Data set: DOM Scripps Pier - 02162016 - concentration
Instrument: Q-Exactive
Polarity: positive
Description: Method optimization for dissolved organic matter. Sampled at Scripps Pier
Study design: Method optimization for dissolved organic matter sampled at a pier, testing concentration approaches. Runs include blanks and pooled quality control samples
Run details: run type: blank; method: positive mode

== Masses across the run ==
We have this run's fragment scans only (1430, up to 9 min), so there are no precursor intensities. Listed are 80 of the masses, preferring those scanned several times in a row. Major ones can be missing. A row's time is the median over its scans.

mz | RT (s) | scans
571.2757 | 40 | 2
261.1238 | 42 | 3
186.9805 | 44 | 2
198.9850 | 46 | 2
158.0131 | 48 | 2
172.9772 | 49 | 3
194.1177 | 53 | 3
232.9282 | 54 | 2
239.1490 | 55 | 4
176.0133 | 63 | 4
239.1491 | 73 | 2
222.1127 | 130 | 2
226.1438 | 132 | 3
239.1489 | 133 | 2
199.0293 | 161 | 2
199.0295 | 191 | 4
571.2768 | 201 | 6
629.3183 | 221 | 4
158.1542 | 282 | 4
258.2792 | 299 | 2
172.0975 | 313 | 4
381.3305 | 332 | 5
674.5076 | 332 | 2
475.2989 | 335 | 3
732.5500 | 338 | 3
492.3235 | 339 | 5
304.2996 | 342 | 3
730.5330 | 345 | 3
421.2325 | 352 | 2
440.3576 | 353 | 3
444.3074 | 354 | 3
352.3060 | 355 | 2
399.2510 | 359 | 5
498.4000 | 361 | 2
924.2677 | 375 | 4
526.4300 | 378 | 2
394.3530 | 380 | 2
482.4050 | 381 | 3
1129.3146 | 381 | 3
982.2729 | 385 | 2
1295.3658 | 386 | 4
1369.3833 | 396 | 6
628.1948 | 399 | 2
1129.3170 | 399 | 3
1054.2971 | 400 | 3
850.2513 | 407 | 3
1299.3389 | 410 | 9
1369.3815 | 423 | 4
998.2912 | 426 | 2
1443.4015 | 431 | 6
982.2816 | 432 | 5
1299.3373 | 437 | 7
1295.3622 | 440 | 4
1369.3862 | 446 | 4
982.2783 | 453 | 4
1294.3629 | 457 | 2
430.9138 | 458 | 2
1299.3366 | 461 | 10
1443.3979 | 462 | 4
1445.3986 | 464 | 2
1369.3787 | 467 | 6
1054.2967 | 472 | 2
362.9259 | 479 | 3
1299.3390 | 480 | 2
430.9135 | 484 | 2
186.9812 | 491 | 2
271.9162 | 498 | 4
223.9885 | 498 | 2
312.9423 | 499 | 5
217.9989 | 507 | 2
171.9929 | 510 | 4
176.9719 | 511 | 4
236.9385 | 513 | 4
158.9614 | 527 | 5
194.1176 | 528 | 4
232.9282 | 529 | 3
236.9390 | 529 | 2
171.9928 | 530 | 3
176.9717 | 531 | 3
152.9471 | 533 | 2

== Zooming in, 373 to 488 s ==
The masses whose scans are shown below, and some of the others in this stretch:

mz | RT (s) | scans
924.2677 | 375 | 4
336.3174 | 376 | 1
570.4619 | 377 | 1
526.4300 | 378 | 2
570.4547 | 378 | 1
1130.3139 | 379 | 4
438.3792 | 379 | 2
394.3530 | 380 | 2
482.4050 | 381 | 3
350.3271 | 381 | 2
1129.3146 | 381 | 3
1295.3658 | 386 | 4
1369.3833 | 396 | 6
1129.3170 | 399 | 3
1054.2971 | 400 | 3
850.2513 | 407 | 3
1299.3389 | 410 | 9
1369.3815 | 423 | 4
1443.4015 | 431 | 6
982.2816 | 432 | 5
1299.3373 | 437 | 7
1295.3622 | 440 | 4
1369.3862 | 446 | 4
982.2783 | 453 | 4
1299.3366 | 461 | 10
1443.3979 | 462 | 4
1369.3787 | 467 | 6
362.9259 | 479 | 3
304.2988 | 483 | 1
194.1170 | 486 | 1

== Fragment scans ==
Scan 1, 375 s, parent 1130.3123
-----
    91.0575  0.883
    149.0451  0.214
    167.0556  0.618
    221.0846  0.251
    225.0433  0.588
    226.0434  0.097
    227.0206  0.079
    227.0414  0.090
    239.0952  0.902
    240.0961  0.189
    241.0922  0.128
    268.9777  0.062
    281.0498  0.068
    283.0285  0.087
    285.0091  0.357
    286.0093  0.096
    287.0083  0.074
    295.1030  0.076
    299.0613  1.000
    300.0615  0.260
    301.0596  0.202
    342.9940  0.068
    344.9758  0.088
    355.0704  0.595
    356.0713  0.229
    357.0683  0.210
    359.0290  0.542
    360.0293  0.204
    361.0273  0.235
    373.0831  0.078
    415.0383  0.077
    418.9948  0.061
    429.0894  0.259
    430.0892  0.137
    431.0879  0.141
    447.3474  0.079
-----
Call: Likely siloxane background ion.

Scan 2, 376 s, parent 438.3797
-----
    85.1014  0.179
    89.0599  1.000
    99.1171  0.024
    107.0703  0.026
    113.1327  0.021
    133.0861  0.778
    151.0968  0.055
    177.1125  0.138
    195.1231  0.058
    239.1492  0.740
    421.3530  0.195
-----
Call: C23H52NO6+; most likely C23H48O6 as [M+NH4]+. No structure assigned.
Fragment ions:
- 85.1014 = C6H13+
- 151.0968 = C6H15O4+
- 195.1231 = C8H19O5+
- 239.1492 = C10H23O6+ loss of C13H29N
- 421.3530 = C23H49O6+ loss of NH3

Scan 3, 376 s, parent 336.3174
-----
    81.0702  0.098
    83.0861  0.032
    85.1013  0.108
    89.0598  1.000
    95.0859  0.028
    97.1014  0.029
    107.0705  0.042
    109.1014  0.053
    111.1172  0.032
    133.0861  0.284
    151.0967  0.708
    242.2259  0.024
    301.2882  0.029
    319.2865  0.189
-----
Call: No formula scored well. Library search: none.

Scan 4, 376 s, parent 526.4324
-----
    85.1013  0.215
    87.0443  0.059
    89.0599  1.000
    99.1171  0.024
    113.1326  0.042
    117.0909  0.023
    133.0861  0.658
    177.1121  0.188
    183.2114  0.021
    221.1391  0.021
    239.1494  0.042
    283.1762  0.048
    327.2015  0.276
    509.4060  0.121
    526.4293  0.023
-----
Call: C27H60NO8+; most likely C27H56O8 as [M+NH4]+. No structure assigned. Likely class: Organooxygen compounds.
Fragment ions:
- 85.1013 = C6H13+
- 87.0443 = C4H7O2+
- 113.1326 = C8H17+
- 239.1494 = C10H23O6+
- 283.1762 = C12H27O7+
- 327.2015 = C14H31O8+ loss of C13H29N
- 509.4060 = C27H57O8+ loss of NH3
- 526.4293 = C27H60NO8+ (precursor)
Chance of each structure for C27H56O8 [M+NH4]+:
- CCCCCCCCCCCCCOCCOCCOCCOCCOCCOCCOCCO 0.19
- CCCCCCCCCCCC(C)OCCOCCOCCOCCOCCOCCOCCO (in silico) 0.10
- other 0.71

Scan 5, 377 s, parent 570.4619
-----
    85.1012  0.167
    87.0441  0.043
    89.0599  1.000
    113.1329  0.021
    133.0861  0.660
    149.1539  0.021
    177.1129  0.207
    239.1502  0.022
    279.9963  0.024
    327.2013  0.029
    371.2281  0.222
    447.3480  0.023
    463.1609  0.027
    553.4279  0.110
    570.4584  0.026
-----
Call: C29H64NO9+; most likely C29H60O9 as [M+NH4]+. No structure assigned. Likely class: Organooxygen compounds.
Fragment ions:
- 85.1012 = C6H13+
- 87.0441 = C4H7O2+
- 89.0599 = C4H9O2+
- 133.0861 = C6H13O3+
- 177.1129 = C8H17O4+
- 371.2281 = C16H35O9+ loss of C13H29N
- 570.4584 = C29H64NO9+ (precursor)
Chance of each structure for C29H60O9 [M+NH4]+:
- CCCCCCCCCCCC(C)OCCOCCOCCOCCOCCOCCOCCOCCO 0.26
- CCCCCCCCCCCCCOCCOCCOCCOCCOCCOCCOCCOCCO 0.14
- CCCCCCCCCCC(CC)OCCOCCOCCOCCOCCOCCOCCOCCO (in silico) 0.04
- CCCCCCC(CCCCCC)OCCOCCOCCOCCOCCOCCOCCOCCO (in silico) 0.03
- other 0.53

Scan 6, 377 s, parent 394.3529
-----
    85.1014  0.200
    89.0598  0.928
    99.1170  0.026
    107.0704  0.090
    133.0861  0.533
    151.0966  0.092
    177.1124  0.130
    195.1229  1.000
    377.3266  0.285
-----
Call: C21H48NO5+; most likely C21H44O5 as [M+NH4]+. No structure assigned.
Fragment ions:
- 85.1014 = C6H13+
- 107.0704 = C4H11O3+
- 151.0966 = C6H15O4+
- 195.1229 = C8H19O5+ loss of C13H29N
- 377.3266 = C21H45O5+ loss of NH3
Chance of each structure for C21H44O5 [M+NH4]+:
- 2-[2-[2-(2-tridecoxyethoxy)ethoxy]ethoxy]ethanol, CCCCCCCCCCCCCOCCOCCOCCOCCO 0.13
- 2-[2-[2-(2-tridecan-7-yloxyethoxy)ethoxy]ethoxy]ethanol, CCCCCCC(CCCCCC)OCCOCCOCCOCCO 0.06
- CCCCCCCCCCCC(C)OCCOCCOCCOCCO (in silico) 0.04
- other 0.77

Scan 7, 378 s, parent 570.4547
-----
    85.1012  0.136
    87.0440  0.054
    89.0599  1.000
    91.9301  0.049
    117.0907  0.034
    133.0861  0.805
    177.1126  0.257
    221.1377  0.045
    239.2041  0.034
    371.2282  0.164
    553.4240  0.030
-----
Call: C29H64NO9+; most likely C29H60O9 as [M+NH4]+. No structure assigned.
Fragment ions:
- 85.1012 = C6H13+
- 87.0440 = C4H7O2+
- 89.0599 = C4H9O2+
- 133.0861 = C6H13O3+
- 177.1126 = C8H17O4+
- 221.1377 = C10H21O5+
- 371.2282 = C16H35O9+ loss of C13H29N
Chance of each structure for C29H60O9 [M+NH4]+:
- CCCCCCCCCCCC(C)OCCOCCOCCOCCOCCOCCOCCOCCO 0.26
- CCCCCCCCCCCCCOCCOCCOCCOCCOCCOCCOCCOCCO 0.14
- CCCCCCCCCCC(CC)OCCOCCOCCOCCOCCOCCOCCOCCO (in silico) 0.04
- CCCCCCC(CCCCCC)OCCOCCOCCOCCOCCOCCOCCOCCO (in silico) 0.03
- other 0.53

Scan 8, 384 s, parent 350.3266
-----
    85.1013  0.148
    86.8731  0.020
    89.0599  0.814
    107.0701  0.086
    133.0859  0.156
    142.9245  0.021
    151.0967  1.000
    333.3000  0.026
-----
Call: C19H44NO4+; most likely C19H40O4 as [M+NH4]+. No structure assigned.
Fragment ions:
- 85.1013 = C6H13+
- 107.0701 = C4H11O3+
- 151.0967 = C6H15O4+ loss of C13H29N
Chance of each structure for C19H40O4 [M+NH4]+:
- 2-[2-(2-tridecoxyethoxy)ethoxy]ethanol, CCCCCCCCCCCCCOCCOCCOCCO 0.50
- 2-[2-(2-tridecan-2-yloxyethoxy)ethoxy]ethanol, CCCCCCCCCCCC(C)OCCOCCOCCO 0.09
- other 0.41

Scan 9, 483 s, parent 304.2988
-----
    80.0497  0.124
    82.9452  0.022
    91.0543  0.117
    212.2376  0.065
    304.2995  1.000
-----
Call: Ion formula C21H38N+; adduct and structure open.
Fragment ions:
- 80.0497 = C5H6N+
- 91.0543 = C7H7+
- 212.2376 = C14H30N+ loss of C7H8
- 304.2995 = C21H38N+ (precursor)

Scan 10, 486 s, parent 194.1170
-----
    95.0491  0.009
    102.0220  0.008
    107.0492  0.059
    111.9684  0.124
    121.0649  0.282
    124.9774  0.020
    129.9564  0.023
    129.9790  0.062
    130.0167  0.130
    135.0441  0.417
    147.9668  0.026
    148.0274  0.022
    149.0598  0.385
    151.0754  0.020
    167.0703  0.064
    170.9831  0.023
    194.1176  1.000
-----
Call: Ion formula C11H16NO2+; adduct and structure open.
Fragment ions:
- 107.0492 = C7H7O+ loss of C4H9NO
- 121.0649 = C8H9O+ loss of C3H7NO
- 135.0441 = C8H7O2+ loss of C3H9N
- 149.0598 = C9H9O2+ loss of C2H7N
- 151.0754 = C9H11O2+ loss of C2H5N
- 194.1176 = C11H16NO2+ (precursor)

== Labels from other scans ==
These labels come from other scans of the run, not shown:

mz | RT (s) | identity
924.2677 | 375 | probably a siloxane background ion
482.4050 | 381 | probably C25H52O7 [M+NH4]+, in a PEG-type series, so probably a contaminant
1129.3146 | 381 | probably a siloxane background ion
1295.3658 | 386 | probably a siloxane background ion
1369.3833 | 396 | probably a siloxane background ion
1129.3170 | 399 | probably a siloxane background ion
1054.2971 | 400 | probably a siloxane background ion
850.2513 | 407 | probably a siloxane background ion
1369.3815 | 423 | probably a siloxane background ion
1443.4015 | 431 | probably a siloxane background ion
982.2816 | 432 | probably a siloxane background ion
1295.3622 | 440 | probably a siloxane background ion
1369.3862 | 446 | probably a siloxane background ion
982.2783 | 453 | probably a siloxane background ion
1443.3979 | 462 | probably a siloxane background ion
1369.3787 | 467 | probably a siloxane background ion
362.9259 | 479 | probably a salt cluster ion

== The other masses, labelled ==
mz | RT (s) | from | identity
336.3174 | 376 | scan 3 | unknown
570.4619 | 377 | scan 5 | probably C29H60O9 [M+NH4]+
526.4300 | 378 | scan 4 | probably C27H56O8 [M+NH4]+, in a PEG-type series, so probably a contaminant
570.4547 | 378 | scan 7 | probably C29H60O9 [M+NH4]+, in a PEG-type series, so probably a contaminant
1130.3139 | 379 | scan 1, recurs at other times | probably a siloxane background ion (perhaps background, or a peak's tail)
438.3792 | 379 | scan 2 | probably C23H48O6 [M+NH4]+, in a PEG-type series, so probably a contaminant
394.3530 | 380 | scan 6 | probably C21H44O5 [M+NH4]+, in a PEG-type series, so probably a contaminant
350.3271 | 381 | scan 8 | probably C19H40O4 [M+NH4]+, in a PEG-type series, so probably a contaminant
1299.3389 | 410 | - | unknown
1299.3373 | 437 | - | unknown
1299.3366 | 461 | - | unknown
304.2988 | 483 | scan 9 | C21H38N+
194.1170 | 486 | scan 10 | C11H16NO2+